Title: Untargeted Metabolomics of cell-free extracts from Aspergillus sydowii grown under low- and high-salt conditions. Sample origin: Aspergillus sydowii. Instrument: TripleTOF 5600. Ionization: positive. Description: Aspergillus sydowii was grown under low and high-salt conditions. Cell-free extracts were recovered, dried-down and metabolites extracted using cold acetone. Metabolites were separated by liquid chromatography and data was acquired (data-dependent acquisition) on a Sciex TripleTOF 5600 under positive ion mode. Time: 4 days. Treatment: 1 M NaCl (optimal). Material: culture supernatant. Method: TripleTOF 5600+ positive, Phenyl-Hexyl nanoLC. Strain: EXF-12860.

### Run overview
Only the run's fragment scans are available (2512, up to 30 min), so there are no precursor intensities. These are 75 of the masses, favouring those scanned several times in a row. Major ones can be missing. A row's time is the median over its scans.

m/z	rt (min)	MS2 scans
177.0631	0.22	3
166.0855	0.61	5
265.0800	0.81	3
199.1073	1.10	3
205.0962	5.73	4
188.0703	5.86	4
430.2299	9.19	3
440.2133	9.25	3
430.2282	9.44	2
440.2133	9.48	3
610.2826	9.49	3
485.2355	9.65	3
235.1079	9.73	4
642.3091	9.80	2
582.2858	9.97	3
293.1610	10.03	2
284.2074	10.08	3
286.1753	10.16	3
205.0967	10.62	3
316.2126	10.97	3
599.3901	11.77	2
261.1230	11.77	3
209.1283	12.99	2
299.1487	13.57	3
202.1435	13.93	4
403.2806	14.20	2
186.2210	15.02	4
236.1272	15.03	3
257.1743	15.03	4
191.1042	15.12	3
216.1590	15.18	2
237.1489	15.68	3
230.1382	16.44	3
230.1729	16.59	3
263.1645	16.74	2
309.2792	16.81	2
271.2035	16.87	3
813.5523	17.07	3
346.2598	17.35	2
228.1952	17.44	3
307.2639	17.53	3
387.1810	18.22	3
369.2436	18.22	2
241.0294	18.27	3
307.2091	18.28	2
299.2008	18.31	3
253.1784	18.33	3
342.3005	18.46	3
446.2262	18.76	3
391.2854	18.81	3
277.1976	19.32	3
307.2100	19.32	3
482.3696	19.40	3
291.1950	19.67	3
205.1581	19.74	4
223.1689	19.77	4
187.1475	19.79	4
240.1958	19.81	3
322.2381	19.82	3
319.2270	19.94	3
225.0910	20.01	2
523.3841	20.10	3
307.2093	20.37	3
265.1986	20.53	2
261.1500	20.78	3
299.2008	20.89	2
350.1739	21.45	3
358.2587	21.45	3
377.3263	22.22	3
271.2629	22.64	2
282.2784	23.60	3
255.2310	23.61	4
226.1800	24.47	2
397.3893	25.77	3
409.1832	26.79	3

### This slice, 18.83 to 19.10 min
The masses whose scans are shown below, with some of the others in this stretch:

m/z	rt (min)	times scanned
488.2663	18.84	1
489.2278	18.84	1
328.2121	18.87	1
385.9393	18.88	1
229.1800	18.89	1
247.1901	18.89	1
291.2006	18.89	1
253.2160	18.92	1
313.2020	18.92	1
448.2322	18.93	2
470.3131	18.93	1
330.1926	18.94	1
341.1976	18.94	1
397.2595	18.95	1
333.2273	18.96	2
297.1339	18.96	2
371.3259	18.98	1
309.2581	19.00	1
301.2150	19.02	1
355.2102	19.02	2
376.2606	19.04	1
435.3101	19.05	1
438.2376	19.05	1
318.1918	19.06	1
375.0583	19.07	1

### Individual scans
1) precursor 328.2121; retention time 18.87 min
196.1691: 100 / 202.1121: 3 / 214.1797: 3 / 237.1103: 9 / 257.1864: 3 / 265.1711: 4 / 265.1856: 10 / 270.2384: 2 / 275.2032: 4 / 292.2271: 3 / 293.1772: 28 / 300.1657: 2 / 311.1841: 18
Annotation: Losses from the precursor: NH3 to 311.1841, H2O + NH3 to 293.1772, C5H8O4 to 196.1691.

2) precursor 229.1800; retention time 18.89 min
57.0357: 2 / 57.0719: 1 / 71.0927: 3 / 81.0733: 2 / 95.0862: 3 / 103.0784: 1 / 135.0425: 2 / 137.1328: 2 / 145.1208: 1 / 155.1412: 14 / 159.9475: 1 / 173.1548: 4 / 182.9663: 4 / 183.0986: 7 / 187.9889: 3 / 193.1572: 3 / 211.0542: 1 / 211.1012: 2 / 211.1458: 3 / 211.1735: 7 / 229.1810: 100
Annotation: The ion is C13H25O3+.

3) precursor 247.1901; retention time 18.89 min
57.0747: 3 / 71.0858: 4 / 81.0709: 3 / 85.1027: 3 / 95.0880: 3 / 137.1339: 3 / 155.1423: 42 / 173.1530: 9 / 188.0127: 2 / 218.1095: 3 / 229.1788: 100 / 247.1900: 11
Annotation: Tentatively the lipid MG 10:0 (C13H26O4, [M+H]+). (p = 0.69).
Peak assignments: m/z 247.1900 C13H27O4+ (precursor); m/z 229.1788 C13H25O3+ (H2O lost); m/z 173.1530 C10H21O2+ (C3H6O2 lost); m/z 155.1423 C10H19O+ (C3H8O3 lost)

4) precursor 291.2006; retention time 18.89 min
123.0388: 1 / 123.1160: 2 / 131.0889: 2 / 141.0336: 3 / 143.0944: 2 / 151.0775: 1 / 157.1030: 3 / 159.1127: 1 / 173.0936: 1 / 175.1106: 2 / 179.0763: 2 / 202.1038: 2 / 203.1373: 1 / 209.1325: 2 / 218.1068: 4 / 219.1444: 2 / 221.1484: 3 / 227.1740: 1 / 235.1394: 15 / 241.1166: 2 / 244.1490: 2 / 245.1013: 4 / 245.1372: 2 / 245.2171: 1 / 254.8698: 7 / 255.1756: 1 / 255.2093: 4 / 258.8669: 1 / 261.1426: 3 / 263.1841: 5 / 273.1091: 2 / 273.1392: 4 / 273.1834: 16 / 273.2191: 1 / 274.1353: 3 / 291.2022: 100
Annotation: Losses from the precursor: C4H8 to 235.1394.

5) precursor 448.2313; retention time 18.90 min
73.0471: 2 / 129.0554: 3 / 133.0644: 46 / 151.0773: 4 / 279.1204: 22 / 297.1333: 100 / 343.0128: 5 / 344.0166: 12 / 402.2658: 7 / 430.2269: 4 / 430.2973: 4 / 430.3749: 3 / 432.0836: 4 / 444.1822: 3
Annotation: Ion C24H34NO7+, likely [M+NH4]+ of C24H30O7; structure open. (p = 0.87).
Peak assignments: m/z 297.1333 C15H21O6+; m/z 279.1204 C15H19O5+; m/z 133.0644 C9H9O+

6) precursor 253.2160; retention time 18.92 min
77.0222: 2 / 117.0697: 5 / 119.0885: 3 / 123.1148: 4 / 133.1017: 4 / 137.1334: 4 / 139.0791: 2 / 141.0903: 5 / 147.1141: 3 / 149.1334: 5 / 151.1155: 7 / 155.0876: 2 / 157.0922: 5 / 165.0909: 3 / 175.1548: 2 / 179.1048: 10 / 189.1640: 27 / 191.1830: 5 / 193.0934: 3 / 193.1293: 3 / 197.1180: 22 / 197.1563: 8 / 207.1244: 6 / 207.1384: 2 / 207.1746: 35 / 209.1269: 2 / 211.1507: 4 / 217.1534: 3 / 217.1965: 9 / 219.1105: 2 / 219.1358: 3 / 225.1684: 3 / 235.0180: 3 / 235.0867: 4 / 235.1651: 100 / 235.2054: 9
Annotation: Best ion formula, uncertain: C16H29O2+.

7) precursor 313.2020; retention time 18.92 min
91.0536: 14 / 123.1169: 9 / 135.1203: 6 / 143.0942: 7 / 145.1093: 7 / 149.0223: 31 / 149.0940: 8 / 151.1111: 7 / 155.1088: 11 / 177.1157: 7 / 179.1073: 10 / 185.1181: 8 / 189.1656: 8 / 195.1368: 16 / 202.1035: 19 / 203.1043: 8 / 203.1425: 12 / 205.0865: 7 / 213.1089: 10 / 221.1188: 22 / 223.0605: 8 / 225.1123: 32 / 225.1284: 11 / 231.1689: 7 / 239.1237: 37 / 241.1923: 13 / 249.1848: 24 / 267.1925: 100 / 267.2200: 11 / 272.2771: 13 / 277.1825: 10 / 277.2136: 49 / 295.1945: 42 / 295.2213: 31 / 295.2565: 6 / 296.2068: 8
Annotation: Losses from the precursor: 2 H2O to 277.1825, CH2O2 + H2O to 249.1848.

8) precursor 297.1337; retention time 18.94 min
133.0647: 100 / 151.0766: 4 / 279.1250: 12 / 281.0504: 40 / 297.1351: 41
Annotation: Ion C15H21O6+, likely [M+H]+ of C15H20O6; structure open. (p = 0.74).
Possible structures for C15H22O7 [M+H-H2O]+ (probability): [(2S,3R,4R,5R)-2,3,4,5,6-pentahydroxyhexyl] 2-ethylbenzoate, CCc1ccccc1C(=O)OCC(O)C(O)C(O)C(O)CO (0.10); [(2S,3R,4R,5R)-2,3,4,5,6-pentahydroxyhexyl] 4-ethylbenzoate, CCc1ccc(C(=O)OCC(O)C(O)C(O)C(O)CO)cc1 (0.06); none of these (0.84)
Peak assignments: m/z 297.1351 C15H21O6+ (precursor); m/z 279.1250 C15H19O5+ (H2O lost); m/z 151.0766 C9H11O2+; m/z 133.0647 C9H9O+

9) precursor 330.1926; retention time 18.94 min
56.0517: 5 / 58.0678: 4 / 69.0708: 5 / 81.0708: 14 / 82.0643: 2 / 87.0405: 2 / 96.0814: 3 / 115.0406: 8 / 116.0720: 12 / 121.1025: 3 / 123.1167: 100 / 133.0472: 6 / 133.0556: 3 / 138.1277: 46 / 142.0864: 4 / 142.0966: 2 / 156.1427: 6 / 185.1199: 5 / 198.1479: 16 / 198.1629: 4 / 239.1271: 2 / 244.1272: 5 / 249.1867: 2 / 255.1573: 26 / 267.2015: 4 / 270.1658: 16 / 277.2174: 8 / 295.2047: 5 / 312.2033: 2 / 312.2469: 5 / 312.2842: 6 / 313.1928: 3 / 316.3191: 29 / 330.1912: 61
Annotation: Ion C16H28NO6+, likely [M+H]+ of C16H27NO6; structure open. (p = 0.96).
Peak assignments: m/z 330.1912 C16H28NO6+ (precursor); m/z 255.1573 C14H23O4+ (C2H5NO2 lost); m/z 198.1479 C11H20NO2+; m/z 138.1277 C9H16N+; m/z 123.1167 C9H15+; m/z 116.0720 C5H10NO2+; m/z 115.0406 C5H7O3+; m/z 81.0708 C6H9+; m/z 69.0708 C5H9+

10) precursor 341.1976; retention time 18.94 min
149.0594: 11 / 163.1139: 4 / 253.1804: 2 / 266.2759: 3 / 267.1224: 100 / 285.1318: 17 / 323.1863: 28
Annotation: Ion C18H29O6+, likely [M+H]+ of C18H28O6; structure open. A better scan would help confirm this. (p = 0.90).
Possible structures for C18H28O6 [M+H]+ (probability): CC(C)(C)c1cc(CCC(=O)OCC(CO)(CO)CO)ccc1O (in silico) (0.17); none of these (0.83)
Peak assignments: m/z 323.1863 C18H27O5+ (H2O lost); m/z 285.1318 C14H21O6+ (C4H8 lost); m/z 267.1224 C14H19O5+ (C4H10O lost); m/z 149.0594 C9H9O2+

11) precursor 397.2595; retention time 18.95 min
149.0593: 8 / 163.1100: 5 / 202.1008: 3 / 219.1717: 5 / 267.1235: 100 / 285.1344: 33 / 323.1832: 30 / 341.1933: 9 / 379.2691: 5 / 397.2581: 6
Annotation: Tentatively CC(C)(C)c1cc(CCC(=O)OCC(CO)(CO)CO)cc(C(C)(C)C)c1O (C22H36O6, [M+H]+). (p = 0.56).
Possible structures for C22H36O6 [M+H]+ (probability): CC(C)(C)c1cc(CCC(=O)OCC(CO)(CO)CO)cc(C(C)(C)C)c1O (0.56); CC(C)(C)c1cc(CCC(=O)C(O)C(CO)(CO)CO)cc(C(C)(C)C)c1O (0.03); none of these (0.41)
Peak assignments: m/z 397.2581 C22H37O6+ (precursor); m/z 341.1933 C18H29O6+ (C4H8 lost); m/z 323.1832 C18H27O5+ (C4H10O lost); m/z 285.1344 C14H21O6+; m/z 267.1235 C14H19O5+; m/z 149.0593 C9H9O2+

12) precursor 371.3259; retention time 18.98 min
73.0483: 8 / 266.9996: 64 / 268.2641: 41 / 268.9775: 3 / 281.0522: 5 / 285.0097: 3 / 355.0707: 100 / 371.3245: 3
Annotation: Best ion formula, uncertain: C21H43N2O3+. Some main peaks are unassigned, so the spectrum may be mixed.

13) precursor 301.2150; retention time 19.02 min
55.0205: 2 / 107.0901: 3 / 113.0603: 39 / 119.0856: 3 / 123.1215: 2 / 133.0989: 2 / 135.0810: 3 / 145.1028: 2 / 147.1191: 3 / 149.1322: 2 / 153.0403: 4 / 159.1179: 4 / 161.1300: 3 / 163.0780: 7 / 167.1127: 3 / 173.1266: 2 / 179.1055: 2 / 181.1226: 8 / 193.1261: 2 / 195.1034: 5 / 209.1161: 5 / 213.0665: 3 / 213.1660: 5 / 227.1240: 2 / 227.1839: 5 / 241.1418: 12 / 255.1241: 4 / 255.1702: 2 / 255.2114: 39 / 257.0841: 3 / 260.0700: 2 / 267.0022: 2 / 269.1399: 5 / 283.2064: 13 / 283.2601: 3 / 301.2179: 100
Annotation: Best ion formula, uncertain: C20H29O2+. (p = 0.82).
Peak assignments: m/z 301.2179 C20H29O2+ (precursor); m/z 283.2064 C20H27O+ (H2O lost); m/z 255.2114 C19H27+ (CH2O2 lost); m/z 213.1660 C16H21+ (C4H8O2 lost); m/z 181.1226 C11H17O2+; m/z 179.1055 C11H15O2+; m/z 159.1179 C12H15+; m/z 149.1322 C11H17+; m/z 145.1028 C11H13+; m/z 135.0810 C9H11O+; m/z 119.0856 C9H11+; m/z 113.0603 C6H9O2+

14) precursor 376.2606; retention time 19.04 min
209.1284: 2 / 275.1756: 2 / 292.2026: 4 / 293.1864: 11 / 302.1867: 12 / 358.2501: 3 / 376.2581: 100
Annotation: Likely CC(C)(C)C(=O)Nc1cc(NC(=O)C(C)(C)C)cc(NC(=O)C(C)(C)C)c1 (C21H33N3O3, [M+H]+). (p = 0.76). Class: Benzene and substituted derivatives.
Possible structures for C21H33N3O3 [M+H]+ (probability): CC(C)(C)C(=O)Nc1cc(NC(=O)C(C)(C)C)cc(NC(=O)C(C)(C)C)c1 (0.76); none of these (0.24)
Peak assignments: m/z 376.2581 C21H34N3O3+ (precursor); m/z 358.2501 C21H32N3O2+ (H2O lost); m/z 302.1867 C17H24N3O2+ (C4H10O lost); m/z 293.1864 C16H25N2O3+ (C5H9N lost); m/z 292.2026 C16H26N3O2+ (*Nc1cc(NC(=O)C(C)(C)C)cc(NC(=O)C(C)(C)C)c1); m/z 275.1756 C16H23N2O2+ (*c1cc(NC(=O)C(C)(C)C)cc(NC(=O)C(C)(C)C)c1); m/z 209.1284 C11H17N2O2+

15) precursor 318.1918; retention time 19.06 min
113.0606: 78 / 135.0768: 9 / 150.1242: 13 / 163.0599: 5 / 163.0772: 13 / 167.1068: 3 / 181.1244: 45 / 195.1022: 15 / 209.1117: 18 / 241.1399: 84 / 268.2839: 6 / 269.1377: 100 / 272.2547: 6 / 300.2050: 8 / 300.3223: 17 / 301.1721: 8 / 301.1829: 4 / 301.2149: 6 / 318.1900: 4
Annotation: Ion C15H28NO6+, likely [M+NH4]+ of C15H24O6; structure open. A better scan would help confirm this. (p = 0.91).
Peak assignments: m/z 318.1900 C15H28NO6+ (precursor); m/z 269.1377 C14H21O5+; m/z 181.1244 C11H17O2+; m/z 163.0772 C10H11O2+; m/z 163.0599 C6H11O5+; m/z 113.0606 C6H9O2+

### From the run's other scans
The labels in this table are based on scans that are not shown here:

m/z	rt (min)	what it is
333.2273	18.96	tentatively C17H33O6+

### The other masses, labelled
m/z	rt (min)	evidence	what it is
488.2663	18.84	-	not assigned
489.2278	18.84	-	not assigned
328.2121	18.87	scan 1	not assigned
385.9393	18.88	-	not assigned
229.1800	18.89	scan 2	probably C13H25O3+
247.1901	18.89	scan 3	tentatively MG 10:0, C13H26O4 [M+H]+
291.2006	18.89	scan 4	not assigned
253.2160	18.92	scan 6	tentatively C16H29O2+
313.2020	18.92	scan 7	not assigned
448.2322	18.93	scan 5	probably C24H30O7 [M+NH4]+
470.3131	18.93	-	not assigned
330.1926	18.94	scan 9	probably C16H27NO6 [M+H]+
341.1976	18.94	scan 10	probably C18H28O6 [M+H]+
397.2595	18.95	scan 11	tentatively CC(C)(C)c1cc(CCC(=O)OCC(CO)(CO)CO)cc(C(C)(C)C)c1O, C22H36O6 [M+H]+, usually a lab contaminant
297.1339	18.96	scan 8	probably C15H20O6 [M+H]+
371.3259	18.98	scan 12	tentatively C21H43N2O3+ (the spectrum may be mixed)
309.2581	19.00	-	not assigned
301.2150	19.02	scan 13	tentatively C20H29O2+
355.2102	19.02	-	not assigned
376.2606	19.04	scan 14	likely CC(C)(C)C(=O)Nc1cc(NC(=O)C(C)(C)C)cc(NC(=O)C(C)(C)C)c1, C21H33N3O3 [M+H]+, usually a lab contaminant
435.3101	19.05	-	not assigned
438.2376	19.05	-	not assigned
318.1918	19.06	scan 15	probably C15H24O6 [M+NH4]+
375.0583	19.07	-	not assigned